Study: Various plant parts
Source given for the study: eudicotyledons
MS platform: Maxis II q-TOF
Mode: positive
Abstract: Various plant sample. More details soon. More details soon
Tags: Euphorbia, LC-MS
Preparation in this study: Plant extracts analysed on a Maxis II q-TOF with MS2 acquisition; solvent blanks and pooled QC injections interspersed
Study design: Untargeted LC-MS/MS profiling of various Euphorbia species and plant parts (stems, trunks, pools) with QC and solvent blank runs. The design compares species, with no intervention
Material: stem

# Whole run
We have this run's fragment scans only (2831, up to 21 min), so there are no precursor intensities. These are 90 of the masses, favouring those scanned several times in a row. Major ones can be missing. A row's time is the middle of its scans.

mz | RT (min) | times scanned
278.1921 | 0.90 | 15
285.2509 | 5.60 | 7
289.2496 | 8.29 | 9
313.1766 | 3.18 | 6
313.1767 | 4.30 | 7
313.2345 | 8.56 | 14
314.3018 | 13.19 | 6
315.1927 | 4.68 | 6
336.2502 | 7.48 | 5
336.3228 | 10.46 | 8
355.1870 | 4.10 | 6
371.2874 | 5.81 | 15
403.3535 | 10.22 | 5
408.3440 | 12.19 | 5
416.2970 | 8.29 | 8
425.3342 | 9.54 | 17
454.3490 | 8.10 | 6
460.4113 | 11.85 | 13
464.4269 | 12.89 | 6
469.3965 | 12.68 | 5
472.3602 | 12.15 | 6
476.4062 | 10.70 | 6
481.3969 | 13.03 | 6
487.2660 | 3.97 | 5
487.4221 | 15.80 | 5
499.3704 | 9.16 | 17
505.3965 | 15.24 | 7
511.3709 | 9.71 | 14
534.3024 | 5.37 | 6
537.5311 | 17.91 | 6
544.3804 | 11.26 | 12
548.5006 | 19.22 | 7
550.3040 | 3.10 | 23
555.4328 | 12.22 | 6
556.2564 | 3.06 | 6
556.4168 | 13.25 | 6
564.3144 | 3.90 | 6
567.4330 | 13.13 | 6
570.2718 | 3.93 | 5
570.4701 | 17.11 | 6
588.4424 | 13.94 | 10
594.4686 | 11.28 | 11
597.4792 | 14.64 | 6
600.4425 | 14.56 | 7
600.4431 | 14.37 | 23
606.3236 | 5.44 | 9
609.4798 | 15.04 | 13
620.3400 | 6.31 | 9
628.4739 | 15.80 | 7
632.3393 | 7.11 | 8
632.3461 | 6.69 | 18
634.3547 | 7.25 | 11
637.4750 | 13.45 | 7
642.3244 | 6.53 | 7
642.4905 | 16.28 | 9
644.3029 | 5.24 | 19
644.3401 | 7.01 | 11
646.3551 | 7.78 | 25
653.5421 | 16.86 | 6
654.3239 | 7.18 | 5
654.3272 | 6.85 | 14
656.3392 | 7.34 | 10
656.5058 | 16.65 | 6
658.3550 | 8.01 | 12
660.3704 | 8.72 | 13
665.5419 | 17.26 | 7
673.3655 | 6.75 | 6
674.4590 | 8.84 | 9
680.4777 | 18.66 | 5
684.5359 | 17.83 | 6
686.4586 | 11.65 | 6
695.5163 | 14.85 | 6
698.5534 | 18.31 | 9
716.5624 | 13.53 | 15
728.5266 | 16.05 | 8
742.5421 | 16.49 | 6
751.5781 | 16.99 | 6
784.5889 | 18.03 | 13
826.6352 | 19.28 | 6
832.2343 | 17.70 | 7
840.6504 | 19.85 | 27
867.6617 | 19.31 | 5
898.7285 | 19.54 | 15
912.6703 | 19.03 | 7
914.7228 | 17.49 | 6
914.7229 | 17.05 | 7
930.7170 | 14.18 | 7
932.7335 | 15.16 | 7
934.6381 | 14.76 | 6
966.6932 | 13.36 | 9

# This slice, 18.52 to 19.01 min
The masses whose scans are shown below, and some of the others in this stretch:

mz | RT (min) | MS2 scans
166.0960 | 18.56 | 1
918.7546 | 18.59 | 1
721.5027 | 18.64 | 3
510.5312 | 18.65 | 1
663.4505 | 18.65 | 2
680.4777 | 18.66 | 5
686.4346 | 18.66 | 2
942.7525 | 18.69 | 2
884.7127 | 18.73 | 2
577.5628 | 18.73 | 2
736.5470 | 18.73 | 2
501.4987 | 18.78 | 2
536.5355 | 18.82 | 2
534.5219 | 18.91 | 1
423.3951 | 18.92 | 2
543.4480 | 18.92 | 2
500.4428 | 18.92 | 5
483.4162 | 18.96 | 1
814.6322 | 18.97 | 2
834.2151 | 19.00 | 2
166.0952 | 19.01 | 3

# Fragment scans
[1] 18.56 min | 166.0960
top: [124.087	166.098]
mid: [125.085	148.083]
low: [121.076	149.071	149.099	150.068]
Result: C8H12N3O+; most likely C8H11N3O as [M+H]+. No structure assigned.
Possible structures for C8H11N3O [M+H]+ (probability): CC(=O)Nc1ccc(C)c(N)n1 (in silico) 0.08; CC(=O)Nc1cc(C)cc(N)n1 (in silico) 0.04; CC(=O)Nc1nc(N)ccc1C (in silico) 0.03; not listed 0.85
Peak formulas, by exact mass: m/z 166.098 precursor; m/z 149.071 C8H9N2O+ loss of NH3; m/z 124.087 C6H10N3+ loss of C2H2O

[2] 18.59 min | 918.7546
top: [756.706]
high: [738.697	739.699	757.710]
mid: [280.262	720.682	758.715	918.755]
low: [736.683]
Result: Tentative composition C59H100NO6+.

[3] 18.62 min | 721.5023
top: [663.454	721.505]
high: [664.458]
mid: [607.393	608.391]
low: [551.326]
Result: Tentative formulas, best first: C40H69N2O9+ 0.14. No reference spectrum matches.

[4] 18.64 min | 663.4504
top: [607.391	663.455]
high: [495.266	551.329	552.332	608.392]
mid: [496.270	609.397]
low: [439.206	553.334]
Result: [M+H]+, C42H63O4P, CC(C)(C)c1ccc(OP(=O)(Oc2ccc(C(C)(C)C)cc2C(C)(C)C)Oc2ccc(C(C)(C)C)cc2C(C)(C)C)c(C(C)(C)C)c1, Tris(2,4-di-tert-butylphenyl)phosphate [level 2].
Peak formulas, by exact mass: m/z 663.455 precursor; m/z 607.391 C38H56O4P+ loss of C4H8; m/z 551.329 C34H48O4P+; m/z 495.266 C30H40O4P+; m/z 439.206 C26H32O4P+

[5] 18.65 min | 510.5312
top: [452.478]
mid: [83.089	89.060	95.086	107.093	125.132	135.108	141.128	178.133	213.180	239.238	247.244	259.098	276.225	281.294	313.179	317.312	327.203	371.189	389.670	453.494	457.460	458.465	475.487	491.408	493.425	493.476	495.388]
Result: Small ions: 125.132 C9H17+, 95.086 C7H11+, 89.060 C4H9O2+. Formula: undetermined. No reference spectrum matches.

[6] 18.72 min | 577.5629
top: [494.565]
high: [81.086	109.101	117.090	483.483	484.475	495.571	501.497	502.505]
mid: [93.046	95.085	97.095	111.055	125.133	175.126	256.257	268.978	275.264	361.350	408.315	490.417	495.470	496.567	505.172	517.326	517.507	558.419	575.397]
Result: Small ions: 125.133 C9H17+. Tentative formulas, best first: C37H73N2O2+ 0.10. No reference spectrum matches.

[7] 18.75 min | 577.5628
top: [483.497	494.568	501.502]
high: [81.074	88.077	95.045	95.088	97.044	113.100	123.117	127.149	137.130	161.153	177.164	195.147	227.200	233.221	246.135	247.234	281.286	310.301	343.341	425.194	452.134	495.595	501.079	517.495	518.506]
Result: Small ions: 161.153 C9H21O2+, 127.149 C9H19+, 88.077 C4H10NO+. Tentative formulas, best first: C37H73N2O2+ 0.11. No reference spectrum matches.

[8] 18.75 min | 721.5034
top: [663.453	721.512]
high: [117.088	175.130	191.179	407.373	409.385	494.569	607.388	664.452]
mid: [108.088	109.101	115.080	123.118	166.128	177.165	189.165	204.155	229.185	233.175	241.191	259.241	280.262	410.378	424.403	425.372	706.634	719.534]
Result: Small ions: 123.118 C9H15+. Formula: undetermined. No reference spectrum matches.

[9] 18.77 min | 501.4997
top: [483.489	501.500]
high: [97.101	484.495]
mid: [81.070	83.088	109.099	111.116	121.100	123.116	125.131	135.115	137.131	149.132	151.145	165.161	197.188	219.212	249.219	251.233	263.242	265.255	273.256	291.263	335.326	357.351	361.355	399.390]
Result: Tentative composition C35H65O+. A better scan would help confirm this.
Possible structures for C35H64O [M+H]+ (probability): pentatriaconta-6,9,26,29-tetraen-18-ol, CCCCCC=CCC=CCCCCCCCC(O)CCCCCCCC=CCC=CCCCCC 0.16; not listed 0.84
Peak formulas, by exact mass: m/z 501.500 precursor; m/z 483.489 C35H63+ loss of H2O; m/z 357.351 C26H45+; m/z 335.326 C23H43O+; m/z 273.256 C20H33+; m/z 265.255 C18H33O+; m/z 251.233 C17H31O+; m/z 249.219 C17H29O+; m/z 219.212 C16H27+; m/z 197.188 C13H25O+; m/z 149.132 C11H17+; m/z 137.131 C10H17+; m/z 135.115 C10H15+; m/z 125.131 C9H17+; m/z 123.116 C9H15+; m/z 121.100 C9H13+; m/z 111.116 C8H15+; m/z 109.099 C8H13+; m/z 97.101 C7H13+; m/z 81.070 C6H9+

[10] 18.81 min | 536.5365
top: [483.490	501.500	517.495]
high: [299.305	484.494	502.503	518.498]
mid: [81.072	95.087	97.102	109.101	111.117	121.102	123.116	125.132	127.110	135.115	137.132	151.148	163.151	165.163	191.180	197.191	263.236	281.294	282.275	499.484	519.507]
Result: Neutral losses: NH3 to 519.507, H2O + NH3 to 501.500. Small ions: 121.102 C9H13+, 111.117 C8H15+, 97.102 C7H13+, 95.087 C7H11+. Tentative formulas, best first: C35H70NO2+ 0.33. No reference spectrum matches.

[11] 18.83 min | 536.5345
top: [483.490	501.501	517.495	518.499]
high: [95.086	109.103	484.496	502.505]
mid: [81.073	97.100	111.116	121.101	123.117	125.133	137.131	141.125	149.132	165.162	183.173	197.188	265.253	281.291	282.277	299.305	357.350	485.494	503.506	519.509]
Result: Neutral losses: NH3 to 519.509, H2O + NH3 to 501.501. Small ions: 125.133 C9H17+, 111.116 C8H15+, 109.103 C8H13+, 97.100 C7H13+. Tentative formulas, best first: C35H70NO2+ 0.21. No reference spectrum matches.

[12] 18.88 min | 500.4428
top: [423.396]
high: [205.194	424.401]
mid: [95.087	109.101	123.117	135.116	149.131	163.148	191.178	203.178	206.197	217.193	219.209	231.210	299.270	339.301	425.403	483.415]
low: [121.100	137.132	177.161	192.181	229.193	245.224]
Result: C33H58NO2+; most likely C33H54O2 as [M+NH4]+. No structure assigned. A better scan would help confirm this.
Peak formulas, by exact mass: m/z 483.415 C33H55O2+ loss of NH3; m/z 423.396 C31H51+ loss of C2H7NO2; m/z 339.301 C25H39+; m/z 299.270 C22H35+; m/z 231.210 C17H27+; m/z 219.209 C16H27+; m/z 217.193 C16H25+; m/z 205.194 C15H25+; m/z 203.178 C15H23+; m/z 191.178 C14H23+; m/z 163.148 C12H19+; m/z 149.131 C11H17+; m/z 135.116 C10H15+; m/z 123.117 C9H15+; m/z 109.101 C8H13+; m/z 95.087 C7H11+

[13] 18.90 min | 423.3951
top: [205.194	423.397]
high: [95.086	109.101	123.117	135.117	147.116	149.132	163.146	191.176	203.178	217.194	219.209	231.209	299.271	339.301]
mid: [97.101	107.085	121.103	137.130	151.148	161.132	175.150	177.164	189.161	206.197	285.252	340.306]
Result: Tentative composition C31H51+. A better scan would help confirm this.
Peak formulas, by exact mass: m/z 423.397 precursor; m/z 339.301 C25H39+ loss of C6H12; m/z 299.271 C22H35+; m/z 231.209 C17H27+; m/z 219.209 C16H27+; m/z 217.194 C16H25+; m/z 205.194 C15H25+; m/z 203.178 C15H23+; m/z 189.161 C14H21+; m/z 177.164 C13H21+; m/z 161.132 C12H17+; m/z 151.148 C11H19+; m/z 149.132 C11H17+; m/z 147.116 C11H15+; m/z 135.117 C10H15+; m/z 123.117 C9H15+; m/z 121.103 C9H13+; m/z 109.101 C8H13+; m/z 107.085 C8H11+; m/z 97.101 C7H13+; m/z 95.086 C7H11+

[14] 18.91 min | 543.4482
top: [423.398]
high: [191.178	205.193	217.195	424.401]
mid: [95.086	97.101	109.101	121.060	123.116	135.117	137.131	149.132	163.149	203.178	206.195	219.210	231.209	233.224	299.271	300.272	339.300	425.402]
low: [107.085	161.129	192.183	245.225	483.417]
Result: Small ions: 163.149 C12H19+, 95.086 C7H11+. Tentative formulas, best first: C34H59N2O3+ 0.10. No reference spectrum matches.

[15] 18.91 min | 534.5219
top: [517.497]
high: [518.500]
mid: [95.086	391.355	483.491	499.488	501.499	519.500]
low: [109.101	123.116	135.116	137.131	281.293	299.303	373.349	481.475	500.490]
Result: Neutral losses: NH3 to 517.497. Tentative formulas, best first: C35H68NO2+ 0.85. Under C35H68NO2+: assigned ions: 517.497 C35H65O2+, 499.488 C35H63O+, 391.355 C26H47O2+, 95.086 C7H11+. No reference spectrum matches.

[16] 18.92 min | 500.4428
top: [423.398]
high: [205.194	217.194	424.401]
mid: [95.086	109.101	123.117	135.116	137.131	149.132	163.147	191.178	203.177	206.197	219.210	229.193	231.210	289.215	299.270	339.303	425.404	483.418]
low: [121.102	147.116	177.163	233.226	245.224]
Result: C33H58NO2+; most likely C33H54O2 as [M+NH4]+. No structure assigned. A better scan would help confirm this.
Peak formulas, by exact mass: m/z 483.418 C33H55O2+ loss of NH3; m/z 423.398 C31H51+ loss of C2H7NO2; m/z 339.303 C25H39+; m/z 299.270 C22H35+; m/z 289.215 C19H29O2+; m/z 231.210 C17H27+; m/z 229.193 C17H25+; m/z 219.210 C16H27+; m/z 217.194 C16H25+; m/z 205.194 C15H25+; m/z 203.177 C15H23+; m/z 191.178 C14H23+; m/z 163.147 C12H19+; m/z 149.132 C11H17+; m/z 137.131 C10H17+; m/z 135.116 C10H15+; m/z 123.117 C9H15+; m/z 109.101 C8H13+; m/z 95.086 C7H11+

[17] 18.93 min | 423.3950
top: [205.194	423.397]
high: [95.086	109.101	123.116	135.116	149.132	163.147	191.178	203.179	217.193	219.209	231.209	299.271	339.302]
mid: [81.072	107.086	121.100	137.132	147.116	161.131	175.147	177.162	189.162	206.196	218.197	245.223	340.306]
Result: Tentative composition C31H51+. A better scan would help confirm this.
Peak formulas, by exact mass: m/z 423.397 precursor; m/z 339.302 C25H39+ loss of C6H12; m/z 299.271 C22H35+; m/z 245.223 C18H29+; m/z 231.209 C17H27+; m/z 219.209 C16H27+; m/z 217.193 C16H25+; m/z 205.194 C15H25+; m/z 203.179 C15H23+; m/z 191.178 C14H23+; m/z 189.162 C14H21+; m/z 177.162 C13H21+; m/z 175.147 C13H19+; m/z 163.147 C12H19+; m/z 161.131 C12H17+; m/z 149.132 C11H17+; m/z 147.116 C11H15+; m/z 137.132 C10H17+; m/z 135.116 C10H15+; m/z 123.116 C9H15+; m/z 121.100 C9H13+; m/z 109.101 C8H13+; m/z 107.086 C8H11+; m/z 95.086 C7H11+

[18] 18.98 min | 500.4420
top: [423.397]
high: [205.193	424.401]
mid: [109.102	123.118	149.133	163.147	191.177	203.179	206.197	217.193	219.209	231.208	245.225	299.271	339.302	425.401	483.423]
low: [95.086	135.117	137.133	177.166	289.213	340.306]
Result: C33H58NO2+; most likely C33H54O2 as [M+NH4]+. No structure assigned.
Peak formulas, by exact mass: m/z 483.423 C33H55O2+ loss of NH3; m/z 423.397 C31H51+ loss of C2H7NO2; m/z 339.302 C25H39+; m/z 299.271 C22H35+; m/z 245.225 C18H29+; m/z 231.208 C17H27+; m/z 219.209 C16H27+; m/z 217.193 C16H25+; m/z 205.193 C15H25+; m/z 203.179 C15H23+; m/z 191.177 C14H23+; m/z 163.147 C12H19+; m/z 149.133 C11H17+; m/z 123.118 C9H15+; m/z 109.102 C8H13+

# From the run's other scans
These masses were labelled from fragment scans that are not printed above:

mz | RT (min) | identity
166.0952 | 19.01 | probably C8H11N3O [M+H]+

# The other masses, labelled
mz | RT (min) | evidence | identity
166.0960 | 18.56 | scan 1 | probably C8H11N3O [M+H]+
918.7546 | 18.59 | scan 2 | tentatively C59H100NO6+
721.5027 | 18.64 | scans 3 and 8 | no label
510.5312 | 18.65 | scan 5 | no label
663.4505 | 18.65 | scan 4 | putatively Tris(2,4-di-tert-butylphenyl)phosphate, C42H63O4P [M+H]+, usually a lab contaminant
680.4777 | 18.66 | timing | probably [M+NH4]+ of the molecule that gives 663.4505 (putatively Tris(2,4-di-tert-butylphenyl)phosphate), usually a lab contaminant
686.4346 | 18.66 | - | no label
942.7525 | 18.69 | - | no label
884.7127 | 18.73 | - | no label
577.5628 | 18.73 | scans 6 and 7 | no label
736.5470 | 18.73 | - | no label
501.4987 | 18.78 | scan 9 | tentatively C35H65O+
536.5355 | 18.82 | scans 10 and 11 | no label
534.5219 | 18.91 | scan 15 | no label
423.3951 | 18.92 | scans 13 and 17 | tentatively C31H51+
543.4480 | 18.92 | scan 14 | no label
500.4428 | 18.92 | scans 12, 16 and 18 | probably C33H54O2 [M+NH4]+
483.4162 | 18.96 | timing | probably [M+H]+ of the molecule that gives 500.4428 (C33H54O2)
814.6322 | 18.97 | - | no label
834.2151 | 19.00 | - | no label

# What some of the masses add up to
- At 18.65 min, 2 masses probably come from one molecule, putatively Tris(2,4-di-tert-butylphenyl)phosphate (C42H63O4P), usually a lab contaminant: 663.4505 [M+H]+ and 680.4777 [M+NH4]+.
- At 18.92 min, 2 masses probably come from one molecule, C33H54O2: 500.4428 [M+NH4]+ and 483.4162 [M+H]+.